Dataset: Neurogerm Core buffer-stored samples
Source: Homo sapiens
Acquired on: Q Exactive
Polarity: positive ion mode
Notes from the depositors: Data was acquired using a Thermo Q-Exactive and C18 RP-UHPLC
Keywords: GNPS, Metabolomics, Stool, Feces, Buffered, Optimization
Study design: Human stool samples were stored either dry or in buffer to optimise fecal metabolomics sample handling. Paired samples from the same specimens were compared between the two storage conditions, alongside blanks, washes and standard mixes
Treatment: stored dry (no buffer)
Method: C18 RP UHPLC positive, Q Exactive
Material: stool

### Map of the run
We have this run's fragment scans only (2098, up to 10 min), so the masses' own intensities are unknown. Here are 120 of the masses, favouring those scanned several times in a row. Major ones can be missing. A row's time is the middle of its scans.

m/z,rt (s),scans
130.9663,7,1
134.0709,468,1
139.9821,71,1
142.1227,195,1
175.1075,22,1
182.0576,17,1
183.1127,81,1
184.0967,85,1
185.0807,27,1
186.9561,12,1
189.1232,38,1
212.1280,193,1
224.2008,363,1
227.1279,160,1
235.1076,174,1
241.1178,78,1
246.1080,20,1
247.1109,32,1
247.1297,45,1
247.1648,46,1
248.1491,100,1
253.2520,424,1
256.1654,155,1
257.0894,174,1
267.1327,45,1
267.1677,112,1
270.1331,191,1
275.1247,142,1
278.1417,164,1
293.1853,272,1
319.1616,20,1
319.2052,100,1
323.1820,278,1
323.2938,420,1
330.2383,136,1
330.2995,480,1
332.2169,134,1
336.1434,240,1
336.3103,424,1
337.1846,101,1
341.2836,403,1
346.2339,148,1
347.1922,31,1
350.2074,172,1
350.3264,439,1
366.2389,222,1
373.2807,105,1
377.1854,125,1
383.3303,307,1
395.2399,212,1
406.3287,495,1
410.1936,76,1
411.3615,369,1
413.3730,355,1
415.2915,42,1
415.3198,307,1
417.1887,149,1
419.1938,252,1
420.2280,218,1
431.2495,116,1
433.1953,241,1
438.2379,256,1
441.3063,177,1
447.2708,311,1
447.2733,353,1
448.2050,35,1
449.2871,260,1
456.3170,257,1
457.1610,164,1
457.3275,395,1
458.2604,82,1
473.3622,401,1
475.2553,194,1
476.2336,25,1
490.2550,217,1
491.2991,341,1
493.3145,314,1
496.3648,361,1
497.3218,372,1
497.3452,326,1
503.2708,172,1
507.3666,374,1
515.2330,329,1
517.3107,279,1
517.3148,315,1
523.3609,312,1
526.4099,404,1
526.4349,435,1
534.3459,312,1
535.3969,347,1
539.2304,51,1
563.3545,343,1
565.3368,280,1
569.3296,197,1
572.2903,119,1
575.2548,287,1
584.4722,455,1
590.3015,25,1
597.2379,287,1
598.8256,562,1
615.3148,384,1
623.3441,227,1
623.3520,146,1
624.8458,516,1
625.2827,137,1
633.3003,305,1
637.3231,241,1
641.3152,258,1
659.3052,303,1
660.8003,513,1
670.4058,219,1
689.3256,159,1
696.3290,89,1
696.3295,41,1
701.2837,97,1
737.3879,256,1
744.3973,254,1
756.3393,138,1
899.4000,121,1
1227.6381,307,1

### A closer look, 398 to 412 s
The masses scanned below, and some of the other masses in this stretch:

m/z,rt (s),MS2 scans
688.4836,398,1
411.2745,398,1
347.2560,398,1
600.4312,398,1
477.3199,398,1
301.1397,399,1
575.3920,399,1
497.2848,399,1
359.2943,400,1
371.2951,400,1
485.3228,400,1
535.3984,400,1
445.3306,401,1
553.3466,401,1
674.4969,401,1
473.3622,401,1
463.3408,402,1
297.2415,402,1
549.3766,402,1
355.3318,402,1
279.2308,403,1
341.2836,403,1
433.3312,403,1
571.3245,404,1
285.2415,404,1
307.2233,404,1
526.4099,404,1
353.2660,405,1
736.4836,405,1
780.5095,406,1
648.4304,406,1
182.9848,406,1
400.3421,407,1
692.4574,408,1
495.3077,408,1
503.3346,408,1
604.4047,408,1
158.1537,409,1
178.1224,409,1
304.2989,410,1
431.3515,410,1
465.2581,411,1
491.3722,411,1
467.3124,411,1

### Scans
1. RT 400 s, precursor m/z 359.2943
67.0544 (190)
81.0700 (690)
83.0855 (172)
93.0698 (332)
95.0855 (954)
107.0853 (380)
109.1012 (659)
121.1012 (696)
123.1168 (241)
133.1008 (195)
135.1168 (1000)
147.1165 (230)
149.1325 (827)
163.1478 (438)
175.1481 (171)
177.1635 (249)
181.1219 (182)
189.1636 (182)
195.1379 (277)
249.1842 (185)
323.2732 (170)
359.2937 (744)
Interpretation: Neutral formula C24H40O3 ([M+H-H2O]+); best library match Lithocholic acid, SMILES C(CC(=O)O)C(C)C1CCC2C3CCC4CC(O)CCC4(C)C3CCC12C.
Annotated peaks:
67.0544 C5H7+
81.0700 C6H9+
83.0855 C6H11+
93.0698 C7H9+
95.0855 C7H11+
107.0853 C8H11+
109.1012 C8H13+
121.1012 C9H13+
123.1168 C9H15+
133.1008 C10H13+
135.1168 C10H15+
147.1165 C11H15+
149.1325 C11H17+
163.1478 C12H19+
175.1481 C13H19+
177.1635 C13H21+
181.1219 C11H17O2+
189.1636 C14H21+
195.1379 C12H19O2+
249.1842 C16H25O2+
323.2732 C24H35+ (loss of 2 H2O)
359.2937 C24H39O2+ precursor

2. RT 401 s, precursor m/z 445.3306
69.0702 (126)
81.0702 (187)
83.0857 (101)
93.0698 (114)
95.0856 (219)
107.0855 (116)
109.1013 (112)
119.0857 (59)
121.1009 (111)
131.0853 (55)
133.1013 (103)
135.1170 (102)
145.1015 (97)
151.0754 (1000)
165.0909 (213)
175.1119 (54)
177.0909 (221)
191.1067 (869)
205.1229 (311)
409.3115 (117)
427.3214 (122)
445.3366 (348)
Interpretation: The ion is C28H45O4+.
Annotated peaks:
69.0702 C5H9+
81.0702 C6H9+
83.0857 C6H11+
93.0698 C7H9+
95.0856 C7H11+
107.0855 C8H11+
109.1013 C8H13+
119.0857 C9H11+
121.1009 C9H13+
131.0853 C10H11+
133.1013 C10H13+
135.1170 C10H15+
145.1015 C11H13+
151.0754 C9H11O2+
165.0909 C10H13O2+
175.1119 C12H15O+
177.0909 C11H13O2+
191.1067 C12H15O2+
205.1229 C13H17O2+
409.3115 C28H41O2+ (loss of 2 H2O)
427.3214 C28H43O3+ (loss of H2O)

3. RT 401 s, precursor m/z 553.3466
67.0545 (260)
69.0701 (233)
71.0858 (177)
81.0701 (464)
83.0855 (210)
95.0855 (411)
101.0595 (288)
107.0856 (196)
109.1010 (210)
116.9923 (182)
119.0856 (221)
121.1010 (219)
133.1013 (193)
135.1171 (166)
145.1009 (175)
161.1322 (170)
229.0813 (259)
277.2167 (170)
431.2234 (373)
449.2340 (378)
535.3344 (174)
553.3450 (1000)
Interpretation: Losses from the precursor: H2O to 535.3344. By mass alone: 161.1322 C12H17+, 145.1009 C11H13+, 135.1171 C10H15+, 133.1013 C10H13+, 121.1010 C9H13+, 119.0856 C9H11+, 109.1010 C8H13+, 107.0856 C8H11+, 95.0855 C7H11+, 83.0855 C6H11+, 81.0701 C6H9+, 71.0858 C5H11+, 69.0701 C5H9+, 67.0545 C5H7+.

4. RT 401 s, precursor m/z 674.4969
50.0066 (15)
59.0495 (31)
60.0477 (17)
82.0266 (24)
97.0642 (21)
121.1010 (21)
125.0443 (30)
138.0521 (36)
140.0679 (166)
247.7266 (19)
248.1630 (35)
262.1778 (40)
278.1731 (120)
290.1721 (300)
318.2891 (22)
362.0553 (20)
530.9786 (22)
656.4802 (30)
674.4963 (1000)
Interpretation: By mass alone: 121.1010 C9H13+, 59.0495 C3H7O+.

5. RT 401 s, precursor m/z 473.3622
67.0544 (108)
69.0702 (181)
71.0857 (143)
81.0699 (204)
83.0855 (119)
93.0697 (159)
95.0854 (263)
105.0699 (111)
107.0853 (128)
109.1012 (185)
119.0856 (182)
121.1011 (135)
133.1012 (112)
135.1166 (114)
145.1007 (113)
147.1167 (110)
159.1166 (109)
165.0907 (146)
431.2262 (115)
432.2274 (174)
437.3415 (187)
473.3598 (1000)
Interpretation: The ion is C30H49O4+.
Annotated peaks:
67.0544 C5H7+
69.0702 C5H9+
71.0857 C5H11+
81.0699 C6H9+
83.0855 C6H11+
93.0697 C7H9+
95.0854 C7H11+
105.0699 C8H9+
107.0853 C8H11+
109.1012 C8H13+
119.0856 C9H11+
121.1011 C9H13+
133.1012 C10H13+
135.1166 C10H15+
145.1007 C11H13+
147.1167 C11H15+
159.1166 C12H15+
165.0907 C10H13O2+
437.3415 C30H45O2+ (loss of 2 H2O)
473.3598 C30H49O4+ precursor

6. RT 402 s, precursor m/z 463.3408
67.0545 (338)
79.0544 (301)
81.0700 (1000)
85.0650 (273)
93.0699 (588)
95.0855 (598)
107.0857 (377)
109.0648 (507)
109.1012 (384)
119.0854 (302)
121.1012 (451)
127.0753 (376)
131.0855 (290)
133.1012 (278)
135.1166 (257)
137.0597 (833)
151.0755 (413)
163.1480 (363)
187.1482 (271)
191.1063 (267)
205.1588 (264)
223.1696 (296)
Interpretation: The ion is C28H47O5+.
Annotated peaks:
67.0545 C5H7+
79.0544 C6H7+
81.0700 C6H9+
85.0650 C5H9O+
93.0699 C7H9+
95.0855 C7H11+
107.0857 C8H11+
109.0648 C7H9O+
109.1012 C8H13+
119.0854 C9H11+
121.1012 C9H13+
127.0753 C7H11O2+
131.0855 C10H11+
133.1012 C10H13+
135.1166 C10H15+
137.0597 C8H9O2+
151.0755 C9H11O2+
163.1480 C12H19+
187.1482 C14H19+
191.1063 C12H15O2+
205.1588 C14H21O+
223.1696 C14H23O2+

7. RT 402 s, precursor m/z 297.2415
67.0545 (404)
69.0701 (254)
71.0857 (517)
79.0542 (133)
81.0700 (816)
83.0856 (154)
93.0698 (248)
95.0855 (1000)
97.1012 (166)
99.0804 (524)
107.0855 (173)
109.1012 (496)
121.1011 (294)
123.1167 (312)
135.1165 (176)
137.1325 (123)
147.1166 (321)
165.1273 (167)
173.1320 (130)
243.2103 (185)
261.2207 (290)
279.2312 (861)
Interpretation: The ion is C18H33O3+.
Annotated peaks:
67.0545 C5H7+
69.0701 C5H9+
71.0857 C5H11+
79.0542 C6H7+
81.0700 C6H9+
83.0856 C6H11+
93.0698 C7H9+
95.0855 C7H11+
97.1012 C7H13+
99.0804 C6H11O+
107.0855 C8H11+
109.1012 C8H13+
121.1011 C9H13+
123.1167 C9H15+
135.1165 C10H15+
137.1325 C10H17+
147.1166 C11H15+
165.1273 C11H17O+
243.2103 C18H27+ (loss of 3 H2O)
261.2207 C18H29O+ (loss of 2 H2O)
279.2312 C18H31O2+ (loss of H2O)

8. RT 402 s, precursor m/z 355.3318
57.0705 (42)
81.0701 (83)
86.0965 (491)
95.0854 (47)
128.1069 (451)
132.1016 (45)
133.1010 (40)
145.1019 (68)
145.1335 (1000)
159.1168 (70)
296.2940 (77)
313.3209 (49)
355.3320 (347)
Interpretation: Likely formula C21H42N2O2 ([M+H]+, ion C21H43N2O2+).
Annotated peaks:
57.0705 C4H9+
81.0701 C6H9+
86.0965 C5H12N+
95.0854 C7H11+
128.1069 C7H14NO+
132.1016 C6H14NO2+
133.1010 C10H13+
145.1019 C11H13+
145.1335 C7H17N2O+
159.1168 C12H15+
296.2940 C19H38NO+ (loss of C2H5NO)
313.3209 C19H41N2O+ (loss of C2H2O)
355.3320 C21H43N2O2+ precursor
Chance of each structure for C21H42N2O2 [M+H]+:
CCCCCCCCCCCCCC(=O)NCCCCCNC(C)=O (in silico) 20%
something else 80%

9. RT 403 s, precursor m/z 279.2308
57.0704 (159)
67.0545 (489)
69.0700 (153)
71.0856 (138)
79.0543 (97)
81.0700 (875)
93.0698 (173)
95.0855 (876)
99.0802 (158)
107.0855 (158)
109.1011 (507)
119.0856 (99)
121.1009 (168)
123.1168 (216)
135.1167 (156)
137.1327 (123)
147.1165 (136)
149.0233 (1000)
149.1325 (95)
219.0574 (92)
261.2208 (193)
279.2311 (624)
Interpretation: The ion is C18H31O2+.
Annotated peaks:
57.0704 C4H9+
67.0545 C5H7+
69.0700 C5H9+
71.0856 C5H11+
79.0543 C6H7+
81.0700 C6H9+
93.0698 C7H9+
95.0855 C7H11+
99.0802 C6H11O+
107.0855 C8H11+
109.1011 C8H13+
119.0856 C9H11+
121.1009 C9H13+
123.1168 C9H15+
135.1167 C10H15+
137.1327 C10H17+
147.1165 C11H15+
149.1325 C11H17+
261.2208 C18H29O+ (loss of H2O)
279.2311 C18H31O2+ precursor

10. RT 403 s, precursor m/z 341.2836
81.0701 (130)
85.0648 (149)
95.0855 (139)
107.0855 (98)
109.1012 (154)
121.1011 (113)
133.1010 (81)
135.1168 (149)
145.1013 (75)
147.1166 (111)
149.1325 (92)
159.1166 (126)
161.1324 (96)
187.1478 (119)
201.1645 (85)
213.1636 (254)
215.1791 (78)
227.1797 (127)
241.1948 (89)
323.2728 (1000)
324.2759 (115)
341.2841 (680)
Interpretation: Comes out with scan 1, and together they fit one molecule, C24H40O3, as [M+H-H2O]+ there and [M+H-2H2O]+ here. So this ion is probably C24H37O+.
Annotated peaks:
81.0701 C6H9+
85.0648 C5H9O+
95.0855 C7H11+
107.0855 C8H11+
109.1012 C8H13+
121.1011 C9H13+
133.1010 C10H13+
135.1168 C10H15+
145.1013 C11H13+
147.1166 C11H15+
149.1325 C11H17+
159.1166 C12H15+
161.1324 C12H17+
187.1478 C14H19+
201.1645 C15H21+
213.1636 C16H21+
215.1791 C16H23+
227.1797 C17H23+
241.1948 C18H25+
323.2728 C24H35+ (loss of H2O)
341.2841 C24H37O+ precursor
Chance of each structure:
CC(CCC=O)C1CCC2C3CCC4CC(O)CCC4(C)C3=CCC12C as [M+H-H2O]+ 4%
CC(=O)CCCC1CCC2C3CC=C4CC(O)CCC4(C)C3CCC12C as [M+H-H2O]+ 3%
Lithocholic acid, CC(CCC(=O)O)C1CCC2C3CCC4CC(O)CCC4(C)C3CCC12C as [M+H-2H2O]+ 3%
something else 90%

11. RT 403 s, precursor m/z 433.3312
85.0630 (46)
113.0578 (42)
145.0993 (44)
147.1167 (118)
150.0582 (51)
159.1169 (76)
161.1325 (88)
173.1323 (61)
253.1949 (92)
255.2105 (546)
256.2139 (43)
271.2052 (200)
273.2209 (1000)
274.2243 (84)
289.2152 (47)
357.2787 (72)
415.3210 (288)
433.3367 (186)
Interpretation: Likely formula C27H44O4 ([M+H]+, ion C27H45O4+).
Annotated peaks:
147.1167 C11H15+
159.1169 C12H15+
161.1325 C12H17+
173.1323 C13H17+
255.2105 C19H27+
271.2052 C19H27O+
273.2209 C19H29O+
289.2152 C19H29O2+
357.2787 C24H37O2+ (loss of C3H8O2)
415.3210 C27H43O3+ (loss of H2O)

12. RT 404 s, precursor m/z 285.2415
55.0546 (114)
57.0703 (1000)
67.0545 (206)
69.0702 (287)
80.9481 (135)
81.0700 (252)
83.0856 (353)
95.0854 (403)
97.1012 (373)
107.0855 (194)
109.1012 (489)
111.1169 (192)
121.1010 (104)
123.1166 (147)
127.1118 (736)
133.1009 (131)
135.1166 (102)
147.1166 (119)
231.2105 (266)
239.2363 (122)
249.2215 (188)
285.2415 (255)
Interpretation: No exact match. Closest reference: FA 18:2;O ([M+H]+ 297.2424), shifted by -12.0000 (-C). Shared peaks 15, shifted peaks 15. Likely C17H32O3, observed as [M+H]+. The link is tentative.
Annotated peaks:
55.0546 C4H7+
57.0703 C4H9+
67.0545 C5H7+
69.0702 C5H9+
81.0700 C6H9+
83.0856 C6H11+
95.0854 C7H11+
97.1012 C7H13+
107.0855 C8H11+
109.1012 C8H13+
111.1169 C8H15+
121.1010 C9H13+
123.1166 C9H15+
127.1118 C8H15O+
133.1009 C10H13+
135.1166 C10H15+
147.1166 C11H15+
231.2105 C17H27+ (loss of 3 H2O)
249.2215 C17H29O+ (loss of 2 H2O)
285.2415 C17H33O3+ precursor

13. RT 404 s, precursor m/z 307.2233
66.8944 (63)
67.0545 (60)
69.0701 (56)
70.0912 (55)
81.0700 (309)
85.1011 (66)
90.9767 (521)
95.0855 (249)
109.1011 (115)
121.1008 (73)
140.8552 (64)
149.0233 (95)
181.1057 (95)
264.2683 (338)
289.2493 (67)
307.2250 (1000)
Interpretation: Appears at about the same time as scan 12, and the two masses fit one molecule, C17H32O3, as [M+H]+ there and [M+Na]+ here. That would make the ion C17H32NaO3+.

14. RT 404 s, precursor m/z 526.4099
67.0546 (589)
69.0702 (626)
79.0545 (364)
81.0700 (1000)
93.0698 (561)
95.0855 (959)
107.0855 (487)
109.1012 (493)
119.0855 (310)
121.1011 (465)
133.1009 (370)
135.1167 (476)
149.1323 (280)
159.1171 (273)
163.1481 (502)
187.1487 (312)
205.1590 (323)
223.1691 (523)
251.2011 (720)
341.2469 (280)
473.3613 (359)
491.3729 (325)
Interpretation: Best ion formula, uncertain: C30H56NO6+.
Annotated peaks:
67.0546 C5H7+
69.0702 C5H9+
79.0545 C6H7+
81.0700 C6H9+
93.0698 C7H9+
95.0855 C7H11+
107.0855 C8H11+
109.1012 C8H13+
119.0855 C9H11+
121.1011 C9H13+
133.1009 C10H13+
135.1167 C10H15+
149.1323 C11H17+
159.1171 C12H15+
163.1481 C12H19+
187.1487 C14H19+
205.1590 C14H21O+
223.1691 C14H23O2+
251.2011 C16H27O2+
473.3613 C30H49O4+ (loss of 2 H2O + NH3)
491.3729 C30H51O5+ (loss of H2O + NH3)

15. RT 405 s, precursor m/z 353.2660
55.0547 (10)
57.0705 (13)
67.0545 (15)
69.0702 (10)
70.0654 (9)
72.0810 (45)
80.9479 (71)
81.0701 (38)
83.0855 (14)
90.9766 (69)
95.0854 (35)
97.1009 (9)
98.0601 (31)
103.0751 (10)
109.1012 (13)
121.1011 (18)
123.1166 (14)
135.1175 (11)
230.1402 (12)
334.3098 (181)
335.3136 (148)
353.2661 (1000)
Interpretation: Best ion formula, uncertain: C21H37O4+. This spectrum alone may not be enough to confirm it.

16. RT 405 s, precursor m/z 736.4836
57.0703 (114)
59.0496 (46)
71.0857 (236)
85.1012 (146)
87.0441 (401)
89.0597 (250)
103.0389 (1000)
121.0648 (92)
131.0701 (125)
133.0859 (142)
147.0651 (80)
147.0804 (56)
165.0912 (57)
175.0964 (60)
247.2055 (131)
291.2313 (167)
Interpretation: Likely formula C37H66O13 ([M+NH4]+, ion C37H70NO13+). Class: Phenol ethers.
Annotated peaks:
57.0703 C4H9+
59.0496 C3H7O+
71.0857 C5H11+
85.1012 C6H13+
87.0441 C4H7O2+
89.0597 C4H9O2+
103.0389 C4H7O3+
121.0648 C8H9O+
131.0701 C6H11O3+
133.0859 C6H13O3+
147.0651 C6H11O4+
147.0804 C10H11O+
165.0912 C10H13O2+
175.0964 C8H15O4+
247.2055 C17H27O+
291.2313 C19H31O2+
Chance of each structure for C37H66O13 [M+NH4]+:
CCCCCCCCCc1ccc(OCCOCCOCCOCCOCCOCCOCCOCCOCCOCCOCC(=O)O)cc1 45%
CCC(C)CCC(CC)c1ccc(OCCOCCOCCOCCOCCOCCOCCOCCOCCOCCOCC(=O)O)cc1 7%
something else 48%

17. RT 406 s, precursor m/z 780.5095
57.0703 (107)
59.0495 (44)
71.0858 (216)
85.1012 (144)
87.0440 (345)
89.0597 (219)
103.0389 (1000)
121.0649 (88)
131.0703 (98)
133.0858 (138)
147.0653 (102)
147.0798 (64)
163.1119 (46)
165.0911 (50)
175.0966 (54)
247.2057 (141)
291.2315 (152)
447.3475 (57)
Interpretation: Likely formula C39H70O14 ([M+NH4]+, ion C39H74NO14+). Class: Phenol ethers.
Annotated peaks:
57.0703 C4H9+
59.0495 C3H7O+
71.0858 C5H11+
85.1012 C6H13+
87.0440 C4H7O2+
89.0597 C4H9O2+
103.0389 C4H7O3+
121.0649 C8H9O+
131.0703 C6H11O3+
133.0858 C6H13O3+
147.0653 C6H11O4+
147.0798 C10H11O+
163.1119 C11H15O+
165.0911 C10H13O2+
175.0966 C8H15O4+
247.2057 C17H27O+
291.2315 C19H31O2+
Chance of each structure for C39H70O14 [M+NH4]+:
CCCCCCCCCc1ccc(OCCOCCOCCOCCOCCOCCOCCOCCOCCOCCOCCOCC(=O)O)cc1 43%
CCC(C)CCC(CC)c1ccc(OCCOCCOCCOCCOCCOCCOCCOCCOCCOCCOCCOCC(=O)O)cc1 6%
something else 51%

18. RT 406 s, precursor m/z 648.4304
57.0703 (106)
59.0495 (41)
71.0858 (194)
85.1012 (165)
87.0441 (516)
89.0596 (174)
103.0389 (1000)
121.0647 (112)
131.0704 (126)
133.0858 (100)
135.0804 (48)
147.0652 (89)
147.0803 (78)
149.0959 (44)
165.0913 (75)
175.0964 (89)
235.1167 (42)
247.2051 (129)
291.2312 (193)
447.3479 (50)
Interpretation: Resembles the [M+NH4]+ spectrum of Nonoxynol-9 (CCCCCCCCCc1ccc(OCCOCCOCCOCCOCCOCCOCCOCCOCCO)cc1, m/z 634.4525); the precursor differs by +O -H2. (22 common, 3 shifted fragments) Likely C33H58O11, observed as [M+NH4]+. Most simply CH2 oxidized to a carbonyl, position undetermined. The scaffold is a hypothesis.
Annotated peaks:
57.0703 C4H9+
71.0858 C5H11+
85.1012 C6H13+
87.0441 C4H7O2+
89.0596 C4H9O2+
103.0389 C4H7O3+
121.0647 C8H9O+
131.0704 C6H11O3+
133.0858 C6H13O3+
135.0804 C9H11O+
147.0652 C6H11O4+
147.0803 C10H11O+
149.0959 C10H13O+
165.0913 C10H13O2+
175.0964 C8H15O4+
235.1167 C10H19O6+
247.2051 C17H27O+
291.2312 C19H31O2+

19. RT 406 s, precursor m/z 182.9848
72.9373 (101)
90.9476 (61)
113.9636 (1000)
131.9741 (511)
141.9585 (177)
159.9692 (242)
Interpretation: Likely inorganic or metal-containing ion.

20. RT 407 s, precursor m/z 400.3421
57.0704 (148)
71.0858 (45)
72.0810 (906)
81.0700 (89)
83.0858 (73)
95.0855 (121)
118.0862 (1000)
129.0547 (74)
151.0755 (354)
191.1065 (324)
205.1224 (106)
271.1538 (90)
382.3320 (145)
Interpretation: The ion is C23H46NO4+.
Annotated peaks:
57.0704 C4H9+
71.0858 C5H11+
72.0810 C4H10N+
81.0700 C6H9+
83.0858 C6H11+
95.0855 C7H11+
118.0862 C5H12NO2+
129.0547 C6H9O3+
151.0755 C9H11O2+
191.1065 C12H15O2+
205.1224 C13H17O2+
382.3320 C23H44NO3+ (loss of H2O)

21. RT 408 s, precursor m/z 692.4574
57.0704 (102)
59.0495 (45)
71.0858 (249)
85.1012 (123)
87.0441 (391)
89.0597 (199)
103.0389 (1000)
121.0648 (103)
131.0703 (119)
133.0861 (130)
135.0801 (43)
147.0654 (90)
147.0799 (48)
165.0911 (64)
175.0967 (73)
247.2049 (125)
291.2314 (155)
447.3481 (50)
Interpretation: Tentatively CCCCCCCCCc1ccc(OCCOCCOCCOCCOCCOCCOCCOCCOCCOCC(=O)O)cc1 or a related isomer (C35H62O12, [M+NH4]+).
Annotated peaks:
57.0704 C4H9+
59.0495 C3H7O+
71.0858 C5H11+
85.1012 C6H13+
87.0441 C4H7O2+
89.0597 C4H9O2+
103.0389 C4H7O3+
121.0648 C8H9O+
131.0703 C6H11O3+
133.0861 C6H13O3+
135.0801 C9H11O+
147.0654 C6H11O4+
147.0799 C10H11O+
165.0911 C10H13O2+
175.0967 C8H15O4+
247.2049 C17H27O+
291.2314 C19H31O2+
Chance of each structure for C35H62O12 [M+NH4]+:
CCCCCCCCCc1ccc(OCCOCCOCCOCCOCCOCCOCCOCCOCCOCC(=O)O)cc1 42%
CCC(C)CCC(CC)c1ccc(OCCOCCOCCOCCOCCOCCOCCOCCOCCOCC(=O)O)cc1 6%
something else 52%

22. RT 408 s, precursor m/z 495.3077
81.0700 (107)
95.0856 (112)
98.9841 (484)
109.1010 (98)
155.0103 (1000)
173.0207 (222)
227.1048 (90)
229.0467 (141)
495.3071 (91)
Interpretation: Likely formula C24H47O8P ([M+H]+, ion C24H48O8P+). Class: Glycerophospholipids.
Annotated peaks:
81.0700 C6H9+
95.0856 C7H11+
98.9841 H4O4P+
109.1010 C8H13+
155.0103 C3H8O5P+
173.0207 C3H10O6P+
227.1048 C8H20O5P+
229.0467 C6H14O7P+
495.3071 C24H48O8P+ precursor

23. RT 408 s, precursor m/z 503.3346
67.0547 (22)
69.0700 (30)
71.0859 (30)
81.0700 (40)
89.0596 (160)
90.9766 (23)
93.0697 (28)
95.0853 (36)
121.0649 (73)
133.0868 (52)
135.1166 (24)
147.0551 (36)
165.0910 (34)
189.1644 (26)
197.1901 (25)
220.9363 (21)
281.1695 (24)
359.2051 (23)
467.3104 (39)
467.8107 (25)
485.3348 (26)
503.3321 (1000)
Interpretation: By mass alone: 135.1166 C10H15+, 133.0868 C6H13O3+, 95.0853 C7H11+, 93.0697 C7H9+, 89.0596 C4H9O2+, 81.0700 C6H9+, 71.0859 C5H11+, 69.0700 C5H9+, 67.0547 C5H7+. Often a marker: 133.0868 (polyethylene glycol unit), 89.0596 (polyethylene glycol unit); isomers are possible.

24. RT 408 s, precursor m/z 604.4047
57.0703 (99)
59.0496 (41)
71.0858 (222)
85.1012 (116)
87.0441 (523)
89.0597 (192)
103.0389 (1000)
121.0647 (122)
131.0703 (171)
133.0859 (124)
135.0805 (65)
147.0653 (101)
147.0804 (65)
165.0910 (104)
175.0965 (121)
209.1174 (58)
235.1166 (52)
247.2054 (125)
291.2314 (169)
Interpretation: Tentatively CCCCCCCCCc1ccc(OCCOCCOCCOCCOCCOCCOCCOCC(=O)O)cc1 or a related isomer (C31H54O10, [M+NH4]+). Class: Phenol ethers.
Annotated peaks:
57.0703 C4H9+
59.0496 C3H7O+
71.0858 C5H11+
85.1012 C6H13+
87.0441 C4H7O2+
89.0597 C4H9O2+
103.0389 C4H7O3+
121.0647 C8H9O+
131.0703 C6H11O3+
133.0859 C6H13O3+
135.0805 C9H11O+
147.0653 C6H11O4+
147.0804 C10H11O+
165.0910 C10H13O2+
175.0965 C8H15O4+
209.1174 C12H17O3+
235.1166 C10H19O6+
247.2054 C17H27O+
291.2314 C19H31O2+
Chance of each structure for C31H54O10 [M+NH4]+:
CCCCCCCCCc1ccc(OCCOCCOCCOCCOCCOCCOCCOCC(=O)O)cc1 39%
CCC(C)CCC(CC)c1ccc(OCCOCCOCCOCCOCCOCCOCCOCC(=O)O)cc1 5%
CCCCCCC(C)(C)c1ccc(OCCOCCOCCOCCOCCOCCOCCOCC(=O)O)cc1 (in silico) 3%
something else 53%

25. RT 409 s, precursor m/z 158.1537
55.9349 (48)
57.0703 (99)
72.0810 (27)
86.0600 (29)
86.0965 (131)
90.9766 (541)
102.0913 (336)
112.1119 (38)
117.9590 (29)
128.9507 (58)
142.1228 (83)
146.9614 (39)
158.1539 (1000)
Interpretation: Likely formula C9H19NO ([M+H]+, ion C9H20NO+). A better scan would help confirm this.
Annotated peaks:
57.0703 C4H9+
72.0810 C4H10N+ (loss of C5H10O)
86.0600 C4H8NO+ (loss of C5H12)
86.0965 C5H12N+ (loss of C4H8O)
102.0913 C5H12NO+ (loss of C4H8)
112.1119 C7H14N+ (loss of C2H6O)
142.1228 C8H16NO+ (loss of CH4)
158.1539 C9H20NO+ precursor

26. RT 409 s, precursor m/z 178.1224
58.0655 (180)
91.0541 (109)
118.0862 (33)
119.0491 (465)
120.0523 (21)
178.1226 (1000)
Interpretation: The ion is C11H16NO+.
Annotated peaks:
58.0655 C3H8N+
91.0541 C7H7+ (loss of C4H9NO)
119.0491 C8H7O+ (loss of C3H9N)
178.1226 C11H16NO+ precursor
Chance of each structure for C11H16NO [M]+:
(3-formylphenyl)methyl-trimethylazanium, C[N+](C)(C)Cc1cccc(C=O)c1 34%
(2-formylphenyl)methyl-trimethylazanium, C[N+](C)(C)Cc1ccccc1C=O 27%
trimethyl(phenacyl)azanium, C[N+](C)(C)CC(=O)c1ccccc1 16%
(4-formylphenyl)methyl-trimethylazanium, C[N+](C)(C)Cc1ccc(C=O)cc1 4%
something else 19%

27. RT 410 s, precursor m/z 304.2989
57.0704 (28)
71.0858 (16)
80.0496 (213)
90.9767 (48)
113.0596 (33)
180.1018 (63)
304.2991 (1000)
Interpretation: Tentatively Cetylpyridinium, CCCCCCCCCCCCCCCC[n+]1ccccc1 or a related isomer (C21H38N, [M]+). Class: Pyridines and derivatives.
Annotated peaks:
57.0704 C4H9+
71.0858 C5H11+
80.0496 C5H6N+
304.2991 C21H38N+ precursor

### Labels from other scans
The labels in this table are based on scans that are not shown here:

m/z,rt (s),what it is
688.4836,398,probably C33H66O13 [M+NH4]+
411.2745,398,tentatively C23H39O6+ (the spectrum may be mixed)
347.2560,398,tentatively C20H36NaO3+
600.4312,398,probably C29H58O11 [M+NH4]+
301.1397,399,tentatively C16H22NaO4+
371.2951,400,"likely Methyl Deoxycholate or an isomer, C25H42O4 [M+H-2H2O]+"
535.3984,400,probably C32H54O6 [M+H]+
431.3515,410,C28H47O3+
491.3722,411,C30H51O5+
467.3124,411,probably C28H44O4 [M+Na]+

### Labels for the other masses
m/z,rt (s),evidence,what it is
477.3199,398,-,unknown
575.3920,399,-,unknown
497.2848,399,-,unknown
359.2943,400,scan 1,"putatively Lithocholic acid, C24H40O3 [M+H-H2O]+"
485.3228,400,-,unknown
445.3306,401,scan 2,C28H45O4+
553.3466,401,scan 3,unknown
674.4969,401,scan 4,unknown
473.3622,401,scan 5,C30H49O4+
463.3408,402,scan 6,C28H47O5+
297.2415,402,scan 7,C18H33O3+
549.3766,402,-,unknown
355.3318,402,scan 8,probably C21H42N2O2 [M+H]+
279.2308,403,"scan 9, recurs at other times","C18H31O2+ (perhaps background, or a peak's tail)"
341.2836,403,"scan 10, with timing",probably [M+H-2H2O]+ of the molecule that gives 359.2943 (putatively Lithocholic acid)
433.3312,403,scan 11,probably C27H44O4 [M+H]+
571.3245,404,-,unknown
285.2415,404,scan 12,probably C17H32O3 [M+H]+
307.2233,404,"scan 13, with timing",probably [M+Na]+ of the molecule that gives 285.2415 (C17H32O3)
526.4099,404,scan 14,tentatively C30H56NO6+
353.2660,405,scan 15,tentatively C21H37O4+
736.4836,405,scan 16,"probably C37H66O13 [M+NH4]+, in a PEG-type series, so probably a contaminant"
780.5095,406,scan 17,"probably C39H70O14 [M+NH4]+, in a PEG-type series, so probably a contaminant"
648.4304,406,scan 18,"probably C33H58O11 [M+NH4]+, in a PEG-type series, so probably a contaminant"
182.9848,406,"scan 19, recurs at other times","probably an inorganic or metal-containing ion (perhaps background, or a peak's tail)"
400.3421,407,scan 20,C23H46NO4+
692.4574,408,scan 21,"tentatively CCCCCCCCCc1ccc(OCCOCCOCCOCCOCCOCCOCCOCCOCCOCC(=O)O)cc1 or an isomer, C35H62O12 [M+NH4]+, usually a lab contaminant"
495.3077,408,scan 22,probably C24H47O8P [M+H]+
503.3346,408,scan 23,unknown
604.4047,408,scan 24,"tentatively CCCCCCCCCc1ccc(OCCOCCOCCOCCOCCOCCOCCOCC(=O)O)cc1 or an isomer, C31H54O10 [M+NH4]+, usually a lab contaminant"
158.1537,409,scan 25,probably C9H19NO [M+H]+
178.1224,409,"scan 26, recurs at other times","C11H16NO+ (perhaps background, or a peak's tail)"
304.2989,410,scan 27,"tentatively Cetylpyridinium or an isomer, C21H38N [M]+, usually a lab contaminant"
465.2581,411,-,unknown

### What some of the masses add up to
- At 400 s, 2 masses probably come from one molecule, putatively Lithocholic acid (C24H40O3): 359.2943 [M+H-H2O]+ and 341.2836 [M+H-2H2O]+.
- At 404 s, 2 masses probably come from one molecule, C17H32O3: 285.2415 [M+H]+ and 307.2233 [M+Na]+.